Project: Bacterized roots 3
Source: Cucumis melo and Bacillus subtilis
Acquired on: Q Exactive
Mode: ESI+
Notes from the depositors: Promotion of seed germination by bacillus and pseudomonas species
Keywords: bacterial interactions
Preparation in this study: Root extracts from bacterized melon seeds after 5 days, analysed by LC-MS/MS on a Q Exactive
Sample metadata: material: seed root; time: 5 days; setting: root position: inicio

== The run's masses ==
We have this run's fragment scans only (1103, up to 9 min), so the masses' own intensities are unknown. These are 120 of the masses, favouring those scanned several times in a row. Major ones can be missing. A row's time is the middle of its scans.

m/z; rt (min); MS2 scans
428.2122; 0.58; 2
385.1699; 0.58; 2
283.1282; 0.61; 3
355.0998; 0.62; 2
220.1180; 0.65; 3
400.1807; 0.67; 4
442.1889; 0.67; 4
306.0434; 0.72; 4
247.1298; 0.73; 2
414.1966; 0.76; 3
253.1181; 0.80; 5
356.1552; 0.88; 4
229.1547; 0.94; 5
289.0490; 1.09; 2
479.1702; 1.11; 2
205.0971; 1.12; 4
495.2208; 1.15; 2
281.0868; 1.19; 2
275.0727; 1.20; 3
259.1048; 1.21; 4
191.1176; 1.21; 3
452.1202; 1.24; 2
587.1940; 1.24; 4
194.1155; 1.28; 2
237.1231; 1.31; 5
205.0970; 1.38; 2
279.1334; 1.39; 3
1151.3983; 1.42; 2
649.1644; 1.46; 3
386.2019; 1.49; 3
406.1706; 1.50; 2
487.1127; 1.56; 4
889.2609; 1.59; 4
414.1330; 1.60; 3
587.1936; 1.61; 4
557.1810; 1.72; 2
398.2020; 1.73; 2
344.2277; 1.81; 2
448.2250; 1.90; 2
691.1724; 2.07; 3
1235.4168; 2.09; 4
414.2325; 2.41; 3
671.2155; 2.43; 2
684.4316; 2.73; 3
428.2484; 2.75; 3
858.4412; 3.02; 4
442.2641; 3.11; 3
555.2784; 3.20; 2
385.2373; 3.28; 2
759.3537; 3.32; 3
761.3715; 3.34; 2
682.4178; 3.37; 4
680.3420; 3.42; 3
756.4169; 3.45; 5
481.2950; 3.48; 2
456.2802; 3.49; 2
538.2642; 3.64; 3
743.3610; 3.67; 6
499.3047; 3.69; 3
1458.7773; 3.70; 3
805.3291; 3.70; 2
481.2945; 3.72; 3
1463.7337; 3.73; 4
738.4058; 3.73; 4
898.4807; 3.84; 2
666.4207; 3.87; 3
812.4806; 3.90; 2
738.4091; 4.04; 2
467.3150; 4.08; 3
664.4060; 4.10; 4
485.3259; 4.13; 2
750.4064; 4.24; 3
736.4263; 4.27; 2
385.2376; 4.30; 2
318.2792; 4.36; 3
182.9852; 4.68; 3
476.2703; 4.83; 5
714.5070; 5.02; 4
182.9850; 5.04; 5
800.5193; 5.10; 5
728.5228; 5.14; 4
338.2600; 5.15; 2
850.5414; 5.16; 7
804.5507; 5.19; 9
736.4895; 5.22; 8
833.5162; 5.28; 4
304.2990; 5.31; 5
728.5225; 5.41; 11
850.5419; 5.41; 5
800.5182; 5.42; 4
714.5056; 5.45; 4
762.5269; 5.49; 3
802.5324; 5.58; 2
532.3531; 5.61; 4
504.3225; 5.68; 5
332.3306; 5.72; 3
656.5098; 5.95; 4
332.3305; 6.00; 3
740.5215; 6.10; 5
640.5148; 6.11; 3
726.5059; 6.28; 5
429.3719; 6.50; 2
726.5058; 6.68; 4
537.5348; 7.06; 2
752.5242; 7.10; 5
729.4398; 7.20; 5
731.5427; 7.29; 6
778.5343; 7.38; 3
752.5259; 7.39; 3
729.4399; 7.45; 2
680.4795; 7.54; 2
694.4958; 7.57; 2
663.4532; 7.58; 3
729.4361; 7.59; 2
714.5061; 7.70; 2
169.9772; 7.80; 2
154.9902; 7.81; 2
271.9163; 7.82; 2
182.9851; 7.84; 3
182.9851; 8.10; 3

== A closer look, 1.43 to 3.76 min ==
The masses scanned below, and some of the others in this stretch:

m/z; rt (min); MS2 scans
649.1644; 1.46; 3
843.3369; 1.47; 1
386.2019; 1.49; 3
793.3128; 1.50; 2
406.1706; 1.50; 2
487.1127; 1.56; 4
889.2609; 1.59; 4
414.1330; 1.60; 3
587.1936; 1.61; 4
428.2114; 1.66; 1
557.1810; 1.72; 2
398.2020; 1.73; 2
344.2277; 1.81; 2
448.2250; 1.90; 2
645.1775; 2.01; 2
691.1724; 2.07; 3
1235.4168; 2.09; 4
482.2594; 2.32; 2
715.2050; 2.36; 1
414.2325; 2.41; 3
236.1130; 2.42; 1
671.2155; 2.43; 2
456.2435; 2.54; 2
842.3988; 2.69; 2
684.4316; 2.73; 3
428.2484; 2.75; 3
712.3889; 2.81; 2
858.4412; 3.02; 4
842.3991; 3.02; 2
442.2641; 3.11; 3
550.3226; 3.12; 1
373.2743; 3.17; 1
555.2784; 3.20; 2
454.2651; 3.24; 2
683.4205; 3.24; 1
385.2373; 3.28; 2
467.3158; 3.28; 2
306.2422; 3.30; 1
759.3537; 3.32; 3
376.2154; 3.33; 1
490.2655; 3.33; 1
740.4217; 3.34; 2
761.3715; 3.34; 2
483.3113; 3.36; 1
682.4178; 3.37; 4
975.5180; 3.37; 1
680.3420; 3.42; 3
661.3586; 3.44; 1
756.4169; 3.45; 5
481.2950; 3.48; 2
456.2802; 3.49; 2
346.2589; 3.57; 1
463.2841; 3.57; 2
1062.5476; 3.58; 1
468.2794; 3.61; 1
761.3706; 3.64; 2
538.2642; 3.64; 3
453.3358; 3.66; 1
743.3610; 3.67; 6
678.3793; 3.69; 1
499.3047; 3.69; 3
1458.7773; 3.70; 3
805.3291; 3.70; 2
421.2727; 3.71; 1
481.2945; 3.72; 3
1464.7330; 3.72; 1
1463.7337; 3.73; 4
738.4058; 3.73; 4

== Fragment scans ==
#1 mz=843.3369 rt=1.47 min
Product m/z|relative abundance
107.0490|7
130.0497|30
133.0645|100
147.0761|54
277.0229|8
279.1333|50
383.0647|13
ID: Fragments with one fitting formula: 147.0761 C5H11N2O3+, 130.0497 C5H8NO3+, 107.0490 C7H7O+.

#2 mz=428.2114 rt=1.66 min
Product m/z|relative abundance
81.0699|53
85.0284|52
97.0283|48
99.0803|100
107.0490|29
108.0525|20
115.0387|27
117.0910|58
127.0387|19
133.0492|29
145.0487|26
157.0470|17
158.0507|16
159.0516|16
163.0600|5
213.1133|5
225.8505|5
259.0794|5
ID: Ion C17H34NO11+, likely [M+NH4]+ of C17H30O11; structure open. This scan alone may not settle the call. (p = 0.92).
Annotated peaks:
- m/z 163.0600 C6H11O5+
- m/z 145.0487 C6H9O4+
- m/z 133.0492 C5H9O4+
- m/z 127.0387 C6H7O3+
- m/z 117.0910 C6H13O2+
- m/z 115.0387 C5H7O3+
- m/z 107.0490 C7H7O+
- m/z 99.0803 C6H11O+
- m/z 97.0283 C5H5O2+
- m/z 85.0284 C4H5O2+
- m/z 81.0699 C6H9+

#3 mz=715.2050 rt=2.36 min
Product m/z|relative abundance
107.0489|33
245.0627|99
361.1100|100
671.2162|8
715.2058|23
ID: Ranked ion formulas (unconfirmed): C29H40NaO19+ 0.54. The first would be C29H40O19 as [M+Na]+. Under C29H40NaO19+: fragments: 671.2162 C28H40NaO17+, 361.1100 C13H22NaO10+, 245.0627 C8H14NaO7+, 107.0489 C7H7O+.

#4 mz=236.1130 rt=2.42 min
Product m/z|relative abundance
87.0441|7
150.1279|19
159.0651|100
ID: Tentatively triacetin, CC(=O)OCC(COC(C)=O)OC(C)=O or a related isomer (C9H14O6, [M+NH4]+). (p = 0.52).
Annotated peaks:
- m/z 159.0651 C7H11O4+ loss of C2H7NO2
- m/z 87.0441 C4H7O2+
Chance of each structure for C9H14O6 [M+NH4]+:
- triacetin, CC(=O)OCC(COC(C)=O)OC(C)=O, p=41%
- other, p=59%

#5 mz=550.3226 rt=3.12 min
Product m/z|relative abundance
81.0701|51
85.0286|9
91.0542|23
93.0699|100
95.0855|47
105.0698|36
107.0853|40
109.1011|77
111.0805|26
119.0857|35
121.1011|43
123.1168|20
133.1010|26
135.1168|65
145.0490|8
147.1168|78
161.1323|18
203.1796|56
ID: Ion C26H48NO11+, likely [M+NH4]+ of C26H44O11; structure open. (p = 0.98).
Annotated peaks:
- m/z 203.1796 C15H23+
- m/z 161.1323 C12H17+
- m/z 147.1168 C11H15+
- m/z 145.0490 C6H9O4+
- m/z 135.1168 C10H15+
- m/z 133.1010 C10H13+
- m/z 123.1168 C9H15+
- m/z 121.1011 C9H13+
- m/z 119.0857 C9H11+
- m/z 111.0805 C7H11O+
- m/z 109.1011 C8H13+
- m/z 107.0853 C8H11+
- m/z 105.0698 C8H9+
- m/z 95.0855 C7H11+
- m/z 93.0699 C7H9+
- m/z 91.0542 C7H7+
- m/z 85.0286 C4H5O2+
- m/z 81.0701 C6H9+

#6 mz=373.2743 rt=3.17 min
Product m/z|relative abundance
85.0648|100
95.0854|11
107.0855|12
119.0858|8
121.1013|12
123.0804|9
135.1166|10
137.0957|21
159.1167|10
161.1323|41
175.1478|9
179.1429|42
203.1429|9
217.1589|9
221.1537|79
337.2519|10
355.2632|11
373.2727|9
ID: The ion is C24H37O3+. (p = 0.99).
Annotated peaks:
- m/z 373.2727 C24H37O3+ (precursor)
- m/z 355.2632 C24H35O2+ loss of H2O
- m/z 337.2519 C24H33O+ loss of 2 H2O
- m/z 221.1537 C14H21O2+
- m/z 217.1589 C15H21O+
- m/z 203.1429 C14H19O+
- m/z 179.1429 C12H19O+
- m/z 175.1478 C13H19+
- m/z 161.1323 C12H17+
- m/z 159.1167 C12H15+
- m/z 137.0957 C9H13O+
- m/z 135.1166 C10H15+
- m/z 123.0804 C8H11O+
- m/z 121.1013 C9H13+
- m/z 119.0858 C9H11+
- m/z 107.0855 C8H11+
- m/z 95.0854 C7H11+
- m/z 85.0648 C5H9O+

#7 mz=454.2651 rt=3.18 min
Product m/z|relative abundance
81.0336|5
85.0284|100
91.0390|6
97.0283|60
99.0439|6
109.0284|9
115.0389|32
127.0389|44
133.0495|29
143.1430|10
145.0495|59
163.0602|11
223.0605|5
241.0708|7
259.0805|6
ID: Ion C20H40NO10+, likely [M+NH4]+ of C20H36O10; structure open. (p = 0.99).
Annotated peaks:
- m/z 241.0708 C11H13O6+
- m/z 223.0605 C11H11O5+
- m/z 163.0602 C6H11O5+
- m/z 145.0495 C6H9O4+
- m/z 143.1430 C9H19O+
- m/z 133.0495 C5H9O4+
- m/z 127.0389 C6H7O3+
- m/z 115.0389 C5H7O3+
- m/z 109.0284 C6H5O2+
- m/z 99.0439 C5H7O2+
- m/z 97.0283 C5H5O2+
- m/z 91.0390 C3H7O3+
- m/z 85.0284 C4H5O2+
- m/z 81.0336 C5H5O+

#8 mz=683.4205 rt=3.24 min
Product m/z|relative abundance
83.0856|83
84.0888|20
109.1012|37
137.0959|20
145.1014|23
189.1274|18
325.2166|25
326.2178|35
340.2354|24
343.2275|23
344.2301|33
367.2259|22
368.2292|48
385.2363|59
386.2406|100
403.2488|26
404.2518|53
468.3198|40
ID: Tentative composition C36H60NO11+. The selected precursor is its M+1 isotope peak. (p = 0.72)

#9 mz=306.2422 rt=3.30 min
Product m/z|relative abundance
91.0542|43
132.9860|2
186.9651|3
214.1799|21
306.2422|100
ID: The ion is C19H32NO2+. (p = 1.00).
Annotated peaks:
- m/z 306.2422 C19H32NO2+ (precursor)
- m/z 214.1799 C12H24NO2+ loss of C7H8
- m/z 91.0542 C7H7+

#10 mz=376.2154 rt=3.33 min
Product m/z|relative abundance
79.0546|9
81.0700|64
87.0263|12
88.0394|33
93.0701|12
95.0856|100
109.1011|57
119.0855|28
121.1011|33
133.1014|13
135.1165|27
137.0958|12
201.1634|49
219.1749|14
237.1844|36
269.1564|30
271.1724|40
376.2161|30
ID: Tentative composition C18H34NO5S+. (p = 0.80).
Annotated peaks:
- m/z 376.2161 C18H34NO5S+ (precursor)
- m/z 271.1724 C15H27O2S+
- m/z 269.1564 C15H25O2S+
- m/z 237.1844 C15H25O2+
- m/z 219.1749 C15H23O+
- m/z 201.1634 C15H21+
- m/z 137.0958 C9H13O+
- m/z 135.1165 C10H15+
- m/z 133.1014 C10H13+
- m/z 121.1011 C9H13+
- m/z 119.0855 C9H11+
- m/z 109.1011 C8H13+
- m/z 95.0856 C7H11+
- m/z 93.0701 C7H9+
- m/z 88.0394 C3H6NO2+
- m/z 87.0263 C4H7S+
- m/z 81.0700 C6H9+
- m/z 79.0546 C6H7+

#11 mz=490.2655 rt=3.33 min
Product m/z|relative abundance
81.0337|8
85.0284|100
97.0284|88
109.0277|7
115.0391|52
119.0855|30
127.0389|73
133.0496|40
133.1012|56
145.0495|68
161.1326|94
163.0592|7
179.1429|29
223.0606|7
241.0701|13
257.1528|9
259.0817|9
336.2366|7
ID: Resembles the [M+NH4]+ spectrum of Phenylethyl primeveroside (OC1COC(OCC2OC(OCCc3ccccc3)C(O)C(O)C2O)C(O)C1O, m/z 434.2021); the precursor differs by +C4H8. (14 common, 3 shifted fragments) That gives C23H36O10 ([M+NH4]+). The formula is firmer than the structure.
Annotated peaks:
- m/z 259.0817 C11H15O7+
- m/z 257.1528 C17H21O2+
- m/z 241.0701 C11H13O6+
- m/z 223.0606 C11H11O5+
- m/z 163.0592 C6H11O5+
- m/z 161.1326 C12H17+
- m/z 145.0495 C6H9O4+
- m/z 133.0496 C5H9O4+
- m/z 127.0389 C6H7O3+
- m/z 119.0855 C9H11+
- m/z 115.0391 C5H7O3+
- m/z 109.0277 C6H5O2+
- m/z 97.0284 C5H5O2+
- m/z 85.0284 C4H5O2+
- m/z 81.0337 C5H5O+

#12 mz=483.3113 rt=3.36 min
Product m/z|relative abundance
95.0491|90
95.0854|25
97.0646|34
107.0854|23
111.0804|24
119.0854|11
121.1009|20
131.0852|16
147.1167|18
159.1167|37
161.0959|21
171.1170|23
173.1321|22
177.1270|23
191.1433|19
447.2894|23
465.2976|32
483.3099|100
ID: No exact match. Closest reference: Cucurbitacin D, CC(C)(O)C=CC(=O)C(C)(O)C1C(O)CC2(C)C3CC=C4C(CC(O)C(=O)C4(C)C)C3(C)C(=O)CC12C ([M+H-2H2O]+ 481.2949), shifted by +2.0157 (+H2). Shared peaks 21, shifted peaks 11. That gives C30H43O5+. The formula is firmer than the structure.
Annotated peaks:
- m/z 483.3099 C30H43O5+ (precursor)
- m/z 465.2976 C30H41O4+ loss of H2O
- m/z 447.2894 C30H39O3+ loss of 2 H2O
- m/z 191.1433 C13H19O+
- m/z 177.1270 C12H17O+
- m/z 173.1321 C13H17+
- m/z 171.1170 C13H15+
- m/z 161.0959 C11H13O+
- m/z 159.1167 C12H15+
- m/z 147.1167 C11H15+
- m/z 131.0852 C10H11+
- m/z 121.1009 C9H13+
- m/z 119.0854 C9H11+
- m/z 111.0804 C7H11O+
- m/z 107.0854 C8H11+
- m/z 97.0646 C6H9O+
- m/z 95.0854 C7H11+
- m/z 95.0491 C6H7O+

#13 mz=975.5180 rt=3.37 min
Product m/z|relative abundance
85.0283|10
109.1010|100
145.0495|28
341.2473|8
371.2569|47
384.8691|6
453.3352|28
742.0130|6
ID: Fragments with one fitting formula: 145.0495 C6H9O4+, 109.1010 C8H13+, 85.0283 C4H5O2+.

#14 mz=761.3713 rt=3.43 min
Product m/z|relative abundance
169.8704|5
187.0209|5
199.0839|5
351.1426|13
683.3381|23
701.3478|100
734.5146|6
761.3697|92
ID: Ion C38H58NaO14+, likely [M+Na]+ of C38H58O14; structure open. (p = 0.98).
Annotated peaks:
- m/z 761.3697 C38H58NaO14+ (precursor)
- m/z 701.3478 C36H54NaO12+ loss of C2H4O2
- m/z 683.3381 C36H52NaO11+ loss of C2H6O3
- m/z 187.0209 C5H8NaO6+
Chance of each structure for C38H58O14 [M+Na]+:
- CC(=O)OC(C)(C)C=CC(=O)C(C)(O)C1C(O)CC2(C)C3C(O)C=C4C(CC(OC5OC(CO)C(O)C(O)C5O)C(O)C4(C)C)C3(C)C(=O)CC12C (in silico), p=10%
- other, p=90%

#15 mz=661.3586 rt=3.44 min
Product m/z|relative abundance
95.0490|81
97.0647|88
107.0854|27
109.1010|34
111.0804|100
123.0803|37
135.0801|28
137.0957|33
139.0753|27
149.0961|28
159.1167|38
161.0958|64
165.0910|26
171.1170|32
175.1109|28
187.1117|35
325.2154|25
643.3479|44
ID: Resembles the [M+H-H2O]+ spectrum of Cucurbitacin D (CC(C)(O)C=CC(=O)C(C)(O)C1C(O)CC2(C)C3CC=C4C(CC(O)C(=O)C4(C)C)C3(C)C(=O)CC12C, m/z 499.3054); the precursor differs by +C6H10O5. (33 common, 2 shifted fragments) Ion formula C36H53O11+. Reads as a hexose added (glycoside). The link is tentative.
Annotated peaks:
- m/z 643.3479 C36H51O10+ loss of H2O
- m/z 325.2154 C22H29O2+
- m/z 187.1117 C13H15O+
- m/z 175.1109 C12H15O+
- m/z 171.1170 C13H15+
- m/z 165.0910 C10H13O2+
- m/z 161.0958 C11H13O+
- m/z 159.1167 C12H15+
- m/z 149.0961 C10H13O+
- m/z 139.0753 C8H11O2+
- m/z 137.0957 C9H13O+
- m/z 135.0801 C9H11O+
- m/z 123.0803 C8H11O+
- m/z 111.0804 C7H11O+
- m/z 109.1010 C8H13+
- m/z 107.0854 C8H11+
- m/z 97.0647 C6H9O+
- m/z 95.0490 C6H7O+

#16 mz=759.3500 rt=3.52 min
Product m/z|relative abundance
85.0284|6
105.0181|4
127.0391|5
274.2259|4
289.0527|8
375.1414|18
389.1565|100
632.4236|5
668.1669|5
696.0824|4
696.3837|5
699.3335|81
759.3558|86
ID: Ranked ion formulas (unconfirmed): C45H52NaO9+ 0.22. Fragments with one fitting formula: 85.0284 C4H5O2+.

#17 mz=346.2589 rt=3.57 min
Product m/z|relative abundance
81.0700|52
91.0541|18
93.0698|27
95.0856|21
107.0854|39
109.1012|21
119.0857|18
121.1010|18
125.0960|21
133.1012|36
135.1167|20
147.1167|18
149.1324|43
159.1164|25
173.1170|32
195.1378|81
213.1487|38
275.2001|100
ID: Ion C18H36NO5+, likely [M+NH4]+ of C18H32O5; structure open. (p = 0.98).
Annotated peaks:
- m/z 275.2001 C18H27O2+
- m/z 213.1487 C12H21O3+
- m/z 173.1170 C9H17O3+
- m/z 159.1164 C12H15+
- m/z 149.1324 C11H17+
- m/z 147.1167 C11H15+
- m/z 135.1167 C10H15+
- m/z 133.1012 C10H13+
- m/z 125.0960 C8H13O+
- m/z 121.1010 C9H13+
- m/z 119.0857 C9H11+
- m/z 109.1012 C8H13+
- m/z 107.0854 C8H11+
- m/z 95.0856 C7H11+
- m/z 93.0698 C7H9+
- m/z 91.0541 C7H7+
- m/z 81.0700 C6H9+

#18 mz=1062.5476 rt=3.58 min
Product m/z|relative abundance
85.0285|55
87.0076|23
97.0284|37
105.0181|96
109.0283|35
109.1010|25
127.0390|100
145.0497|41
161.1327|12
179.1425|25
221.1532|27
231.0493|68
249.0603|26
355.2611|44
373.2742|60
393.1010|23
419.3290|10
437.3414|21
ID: Ion C51H84NO22+, likely [M+NH4]+ of C51H80O22; structure open. (p = 0.97).
Annotated peaks:
- m/z 437.3414 C30H45O2+
- m/z 419.3290 C30H43O+
- m/z 393.1010 C15H21O12+
- m/z 373.2742 C24H37O3+
- m/z 355.2611 C24H35O2+
- m/z 249.0603 C9H13O8+
- m/z 231.0493 C9H11O7+
- m/z 221.1532 C14H21O2+
- m/z 179.1425 C12H19O+
- m/z 161.1327 C12H17+
- m/z 145.0497 C6H9O4+
- m/z 127.0390 C6H7O3+
- m/z 109.1010 C8H13+
- m/z 109.0283 C6H5O2+
- m/z 105.0181 C3H5O4+
- m/z 97.0284 C5H5O2+
- m/z 87.0076 C3H3O3+
- m/z 85.0285 C4H5O2+

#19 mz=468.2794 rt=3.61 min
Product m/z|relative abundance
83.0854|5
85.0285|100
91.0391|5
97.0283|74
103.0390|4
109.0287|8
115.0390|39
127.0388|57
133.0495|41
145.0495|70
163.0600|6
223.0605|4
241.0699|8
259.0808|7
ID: Ion C21H42NO10+, likely [M+NH4]+ of C21H38O10; structure open. (p = 0.98).
Annotated peaks:
- m/z 241.0699 C11H13O6+
- m/z 223.0605 C11H11O5+
- m/z 163.0600 C6H11O5+
- m/z 145.0495 C6H9O4+
- m/z 133.0495 C5H9O4+
- m/z 127.0388 C6H7O3+
- m/z 115.0390 C5H7O3+
- m/z 109.0287 C6H5O2+
- m/z 103.0390 C4H7O3+
- m/z 97.0283 C5H5O2+
- m/z 91.0391 C3H7O3+
- m/z 85.0285 C4H5O2+
- m/z 83.0854 C6H11+

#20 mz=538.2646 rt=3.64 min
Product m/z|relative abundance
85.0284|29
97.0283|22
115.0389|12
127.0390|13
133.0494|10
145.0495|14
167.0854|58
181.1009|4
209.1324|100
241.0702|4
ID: Ion C27H40NO10+, likely [M+NH4]+ of C27H36O10; structure open. (p = 0.91).
Annotated peaks:
- m/z 241.0702 C11H13O6+
- m/z 209.1324 C16H17+
- m/z 181.1009 C14H13+
- m/z 167.0854 C13H11+
- m/z 145.0495 C6H9O4+
- m/z 133.0494 C5H9O4+
- m/z 127.0390 C6H7O3+
- m/z 115.0389 C5H7O3+
- m/z 97.0283 C5H5O2+
- m/z 85.0284 C4H5O2+

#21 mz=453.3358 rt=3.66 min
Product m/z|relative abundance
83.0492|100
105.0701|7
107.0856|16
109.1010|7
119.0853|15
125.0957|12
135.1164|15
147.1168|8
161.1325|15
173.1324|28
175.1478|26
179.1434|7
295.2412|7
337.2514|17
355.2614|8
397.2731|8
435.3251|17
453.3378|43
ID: The ion is C30H45O3+. (p = 1.00).
Annotated peaks:
- m/z 453.3378 C30H45O3+ (precursor)
- m/z 435.3251 C30H43O2+ loss of H2O
- m/z 397.2731 C26H37O3+ loss of C4H8
- m/z 355.2614 C24H35O2+ loss of C6H10O
- m/z 337.2514 C24H33O+
- m/z 295.2412 C22H31+
- m/z 179.1434 C12H19O+
- m/z 175.1478 C13H19+
- m/z 173.1324 C13H17+
- m/z 161.1325 C12H17+
- m/z 147.1168 C11H15+
- m/z 135.1164 C10H15+
- m/z 125.0957 C8H13O+
- m/z 119.0853 C9H11+
- m/z 109.1010 C8H13+
- m/z 107.0856 C8H11+
- m/z 105.0701 C8H9+
- m/z 83.0492 C5H7O+

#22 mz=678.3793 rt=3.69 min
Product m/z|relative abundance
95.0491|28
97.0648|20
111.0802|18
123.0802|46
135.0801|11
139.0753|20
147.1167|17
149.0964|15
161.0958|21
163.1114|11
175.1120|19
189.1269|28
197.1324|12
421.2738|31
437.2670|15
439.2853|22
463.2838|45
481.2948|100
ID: Ion C36H56NO11+, likely [M+NH4]+ of C36H52O11; structure open. (p = 0.98).
Annotated peaks:
- m/z 481.2948 C30H41O5+
- m/z 439.2853 C28H39O4+
- m/z 437.2670 C28H37O4+
- m/z 421.2738 C28H37O3+
- m/z 197.1324 C15H17+
- m/z 189.1269 C13H17O+
- m/z 175.1120 C12H15O+
- m/z 163.1114 C11H15O+
- m/z 161.0958 C11H13O+
- m/z 149.0964 C10H13O+
- m/z 147.1167 C11H15+
- m/z 139.0753 C8H11O2+
- m/z 135.0801 C9H11O+
- m/z 123.0802 C8H11O+
- m/z 111.0802 C7H11O+
- m/z 97.0648 C6H9O+
- m/z 95.0491 C6H7O+

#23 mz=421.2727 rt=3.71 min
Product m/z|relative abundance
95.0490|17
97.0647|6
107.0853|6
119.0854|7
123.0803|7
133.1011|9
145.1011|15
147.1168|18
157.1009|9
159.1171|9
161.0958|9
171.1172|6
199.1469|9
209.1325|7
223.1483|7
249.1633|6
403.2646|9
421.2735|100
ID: The ion is C28H37O3+. (p = 0.99).
Annotated peaks:
- m/z 421.2735 C28H37O3+ (precursor)
- m/z 403.2646 C28H35O2+ loss of H2O
- m/z 249.1633 C19H21+
- m/z 223.1483 C17H19+
- m/z 209.1325 C16H17+
- m/z 199.1469 C15H19+
- m/z 171.1172 C13H15+
- m/z 161.0958 C11H13O+
- m/z 159.1171 C12H15+
- m/z 157.1009 C12H13+
- m/z 147.1168 C11H15+
- m/z 145.1011 C11H13+
- m/z 133.1011 C10H13+
- m/z 123.0803 C8H11O+
- m/z 119.0854 C9H11+
- m/z 107.0853 C8H11+
- m/z 97.0647 C6H9O+
- m/z 95.0490 C6H7O+

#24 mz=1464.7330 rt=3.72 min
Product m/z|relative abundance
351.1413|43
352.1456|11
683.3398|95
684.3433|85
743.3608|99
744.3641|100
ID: Tentative composition C76H112NaO26+. The selected precursor is its M+1 isotope peak.

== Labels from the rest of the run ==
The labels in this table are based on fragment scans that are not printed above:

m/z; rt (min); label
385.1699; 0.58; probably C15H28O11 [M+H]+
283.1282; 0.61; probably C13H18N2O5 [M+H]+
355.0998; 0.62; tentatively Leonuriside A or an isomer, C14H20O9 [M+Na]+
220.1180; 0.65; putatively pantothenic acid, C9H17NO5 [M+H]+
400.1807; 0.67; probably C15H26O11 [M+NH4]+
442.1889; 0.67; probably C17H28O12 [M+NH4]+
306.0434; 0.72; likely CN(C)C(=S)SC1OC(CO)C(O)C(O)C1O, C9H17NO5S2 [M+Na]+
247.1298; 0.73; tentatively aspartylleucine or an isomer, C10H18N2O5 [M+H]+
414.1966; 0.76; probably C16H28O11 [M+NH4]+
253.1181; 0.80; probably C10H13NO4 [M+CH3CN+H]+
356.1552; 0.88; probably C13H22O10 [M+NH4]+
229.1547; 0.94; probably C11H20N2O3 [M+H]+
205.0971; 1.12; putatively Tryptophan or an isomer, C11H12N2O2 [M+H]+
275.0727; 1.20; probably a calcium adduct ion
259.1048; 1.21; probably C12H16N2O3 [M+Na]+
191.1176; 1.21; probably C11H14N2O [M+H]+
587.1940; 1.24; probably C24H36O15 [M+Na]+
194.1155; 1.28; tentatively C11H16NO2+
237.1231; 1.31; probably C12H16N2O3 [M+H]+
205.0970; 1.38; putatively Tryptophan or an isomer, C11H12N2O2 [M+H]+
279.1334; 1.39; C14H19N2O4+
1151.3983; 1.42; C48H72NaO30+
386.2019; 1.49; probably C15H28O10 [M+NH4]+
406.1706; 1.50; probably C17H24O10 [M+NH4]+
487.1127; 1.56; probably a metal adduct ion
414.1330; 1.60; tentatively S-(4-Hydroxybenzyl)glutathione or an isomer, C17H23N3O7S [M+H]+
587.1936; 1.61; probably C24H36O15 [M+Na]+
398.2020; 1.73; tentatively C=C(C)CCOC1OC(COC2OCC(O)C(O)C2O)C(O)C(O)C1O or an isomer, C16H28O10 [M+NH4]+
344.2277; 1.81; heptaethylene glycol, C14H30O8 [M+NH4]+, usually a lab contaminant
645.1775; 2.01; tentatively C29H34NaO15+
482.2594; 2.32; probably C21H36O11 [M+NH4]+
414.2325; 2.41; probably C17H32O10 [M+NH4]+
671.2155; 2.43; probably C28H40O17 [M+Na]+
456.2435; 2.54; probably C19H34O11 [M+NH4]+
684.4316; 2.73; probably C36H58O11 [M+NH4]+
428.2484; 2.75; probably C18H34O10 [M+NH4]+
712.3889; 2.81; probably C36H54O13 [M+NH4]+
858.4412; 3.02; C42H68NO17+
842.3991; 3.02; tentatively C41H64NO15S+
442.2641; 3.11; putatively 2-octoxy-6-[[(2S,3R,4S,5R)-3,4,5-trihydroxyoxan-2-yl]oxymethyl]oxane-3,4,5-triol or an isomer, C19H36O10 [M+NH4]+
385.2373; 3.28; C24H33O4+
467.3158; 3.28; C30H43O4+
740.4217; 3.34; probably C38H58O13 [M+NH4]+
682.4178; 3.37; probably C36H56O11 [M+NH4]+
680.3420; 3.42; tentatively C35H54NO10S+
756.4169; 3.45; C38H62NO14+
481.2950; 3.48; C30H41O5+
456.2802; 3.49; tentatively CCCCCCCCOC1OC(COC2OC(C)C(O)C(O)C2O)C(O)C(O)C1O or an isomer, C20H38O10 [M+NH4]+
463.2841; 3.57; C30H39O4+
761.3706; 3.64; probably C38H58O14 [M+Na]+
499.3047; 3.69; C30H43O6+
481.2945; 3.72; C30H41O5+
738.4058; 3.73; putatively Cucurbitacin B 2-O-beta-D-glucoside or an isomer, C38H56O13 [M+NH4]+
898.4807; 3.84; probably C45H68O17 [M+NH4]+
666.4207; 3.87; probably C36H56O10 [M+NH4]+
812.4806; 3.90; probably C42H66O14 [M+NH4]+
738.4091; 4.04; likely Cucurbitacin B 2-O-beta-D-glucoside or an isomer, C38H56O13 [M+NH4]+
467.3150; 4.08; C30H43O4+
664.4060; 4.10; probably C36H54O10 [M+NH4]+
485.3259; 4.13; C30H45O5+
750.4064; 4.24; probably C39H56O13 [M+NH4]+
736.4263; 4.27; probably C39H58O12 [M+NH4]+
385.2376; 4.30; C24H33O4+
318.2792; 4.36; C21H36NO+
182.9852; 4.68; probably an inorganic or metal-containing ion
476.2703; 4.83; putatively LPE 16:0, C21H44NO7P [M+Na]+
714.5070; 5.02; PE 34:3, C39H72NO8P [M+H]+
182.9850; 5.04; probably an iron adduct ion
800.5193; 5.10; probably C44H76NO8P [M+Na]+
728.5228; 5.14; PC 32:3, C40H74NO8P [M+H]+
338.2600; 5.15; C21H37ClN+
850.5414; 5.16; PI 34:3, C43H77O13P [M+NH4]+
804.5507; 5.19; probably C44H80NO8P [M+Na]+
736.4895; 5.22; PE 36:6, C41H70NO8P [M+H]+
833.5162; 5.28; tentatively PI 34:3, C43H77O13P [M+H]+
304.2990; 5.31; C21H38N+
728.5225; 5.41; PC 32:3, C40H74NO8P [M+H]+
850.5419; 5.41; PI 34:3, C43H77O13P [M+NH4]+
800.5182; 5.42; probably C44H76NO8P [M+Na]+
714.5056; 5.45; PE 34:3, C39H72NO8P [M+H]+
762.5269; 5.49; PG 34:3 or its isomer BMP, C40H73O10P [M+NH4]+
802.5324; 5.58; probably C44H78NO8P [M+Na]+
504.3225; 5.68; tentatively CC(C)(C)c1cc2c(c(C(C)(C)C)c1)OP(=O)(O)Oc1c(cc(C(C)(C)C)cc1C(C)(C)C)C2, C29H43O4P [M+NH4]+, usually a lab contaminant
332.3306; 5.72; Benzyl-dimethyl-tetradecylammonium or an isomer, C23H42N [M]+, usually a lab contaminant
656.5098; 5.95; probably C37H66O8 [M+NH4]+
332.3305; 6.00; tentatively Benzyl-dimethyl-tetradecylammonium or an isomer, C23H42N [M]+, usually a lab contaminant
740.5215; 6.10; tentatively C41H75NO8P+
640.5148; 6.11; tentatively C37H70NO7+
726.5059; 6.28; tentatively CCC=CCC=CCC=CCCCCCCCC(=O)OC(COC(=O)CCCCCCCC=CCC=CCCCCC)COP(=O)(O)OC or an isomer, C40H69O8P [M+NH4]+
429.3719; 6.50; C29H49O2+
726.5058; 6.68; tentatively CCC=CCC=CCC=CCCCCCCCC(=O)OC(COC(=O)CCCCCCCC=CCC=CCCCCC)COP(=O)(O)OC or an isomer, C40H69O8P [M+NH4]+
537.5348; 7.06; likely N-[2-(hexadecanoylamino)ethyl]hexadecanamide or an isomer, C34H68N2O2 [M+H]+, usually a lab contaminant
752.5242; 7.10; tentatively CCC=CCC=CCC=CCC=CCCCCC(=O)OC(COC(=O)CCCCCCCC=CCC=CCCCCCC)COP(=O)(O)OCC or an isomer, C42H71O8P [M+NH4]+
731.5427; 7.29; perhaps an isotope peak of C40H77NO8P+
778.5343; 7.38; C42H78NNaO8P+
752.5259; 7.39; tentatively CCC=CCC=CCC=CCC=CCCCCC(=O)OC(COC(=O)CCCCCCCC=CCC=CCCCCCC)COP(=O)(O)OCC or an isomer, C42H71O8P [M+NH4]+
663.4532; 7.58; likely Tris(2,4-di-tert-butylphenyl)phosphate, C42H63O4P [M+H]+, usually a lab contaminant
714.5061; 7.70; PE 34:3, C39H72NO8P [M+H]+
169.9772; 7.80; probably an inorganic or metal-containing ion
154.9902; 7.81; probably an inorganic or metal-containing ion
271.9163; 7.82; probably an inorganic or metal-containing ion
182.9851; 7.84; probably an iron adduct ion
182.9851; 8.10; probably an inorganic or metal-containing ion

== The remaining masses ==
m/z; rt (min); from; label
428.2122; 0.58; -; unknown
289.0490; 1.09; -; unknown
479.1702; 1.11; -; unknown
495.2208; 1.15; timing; probably [2M+Na]+ of the molecule that gives 259.1048 (C12H16N2O3)
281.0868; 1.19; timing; probably [M+2Na-H]+ of the molecule that gives 259.1048 (C12H16N2O3)
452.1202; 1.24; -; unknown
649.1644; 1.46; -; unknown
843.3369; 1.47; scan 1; unknown
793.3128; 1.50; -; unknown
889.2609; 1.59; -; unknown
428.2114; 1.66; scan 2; probably C17H30O11 [M+NH4]+
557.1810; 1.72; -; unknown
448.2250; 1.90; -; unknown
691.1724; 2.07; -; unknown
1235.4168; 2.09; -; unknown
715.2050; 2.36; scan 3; unknown
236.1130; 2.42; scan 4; tentatively triacetin or an isomer, C9H14O6 [M+NH4]+
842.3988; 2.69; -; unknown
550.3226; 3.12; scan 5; probably C26H44O11 [M+NH4]+
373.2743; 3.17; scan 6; C24H37O3+
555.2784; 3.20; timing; probably [M+Na]+ of the molecule that gives 550.3226 (C26H44O11)
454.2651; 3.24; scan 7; probably C20H36O10 [M+NH4]+
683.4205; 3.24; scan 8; perhaps an isotope peak of C36H60NO11+
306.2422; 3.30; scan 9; C19H32NO2+
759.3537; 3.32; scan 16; unknown
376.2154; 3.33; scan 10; tentatively C18H34NO5S+
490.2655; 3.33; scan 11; probably C23H36O10 [M+NH4]+
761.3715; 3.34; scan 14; probably C38H58O14 [M+Na]+
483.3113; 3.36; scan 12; C30H43O5+
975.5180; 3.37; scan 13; unknown
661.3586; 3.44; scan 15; C36H53O11+
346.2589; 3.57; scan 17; probably C18H32O5 [M+NH4]+
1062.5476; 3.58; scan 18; probably C51H80O22 [M+NH4]+
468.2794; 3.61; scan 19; probably C21H38O10 [M+NH4]+
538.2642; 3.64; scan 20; probably C27H36O10 [M+NH4]+
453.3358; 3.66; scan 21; C30H45O3+
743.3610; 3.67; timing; probably [M+Na]+ of the molecule that gives 738.4058 (putatively Cucurbitacin B 2-O-beta-D-glucoside or an isomer)
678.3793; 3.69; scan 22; probably C36H52O11 [M+NH4]+
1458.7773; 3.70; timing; probably [2M+NH4]+ of the molecule that gives 738.4058 (putatively Cucurbitacin B 2-O-beta-D-glucoside or an isomer)
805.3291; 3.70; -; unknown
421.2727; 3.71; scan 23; C28H37O3+
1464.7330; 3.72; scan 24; perhaps an isotope peak of C76H112NaO26+
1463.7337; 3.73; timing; probably [2M+Na]+ of the molecule that gives 738.4058 (putatively Cucurbitacin B 2-O-beta-D-glucoside or an isomer)
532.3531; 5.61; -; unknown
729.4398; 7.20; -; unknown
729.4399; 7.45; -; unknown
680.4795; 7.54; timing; probably [M+NH4]+ of the molecule that gives 663.4532 (likely Tris(2,4-di-tert-butylphenyl)phosphate), usually a lab contaminant
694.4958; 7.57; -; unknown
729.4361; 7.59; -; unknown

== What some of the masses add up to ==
- At 1.21 min, 3 masses probably come from one molecule, C12H16N2O3: 259.1048 [M+Na]+, 281.0868 [M+2Na-H]+ and 495.2208 [2M+Na]+.
- At 3.12 min, 2 masses probably come from one molecule, C26H44O11: 550.3226 [M+NH4]+ and 555.2784 [M+Na]+.
- At 3.73 min, 4 masses probably come from one molecule, putatively Cucurbitacin B 2-O-beta-D-glucoside or an isomer (C38H56O13): 738.4058 [M+NH4]+, 743.3610 [M+Na]+, 1463.7337 [2M+Na]+ and 1458.7773 [2M+NH4]+.
- At 7.58 min, 2 masses probably come from one molecule, likely Tris(2,4-di-tert-butylphenyl)phosphate (C42H63O4P), usually a lab contaminant: 663.4532 [M+H]+ and 680.4795 [M+NH4]+.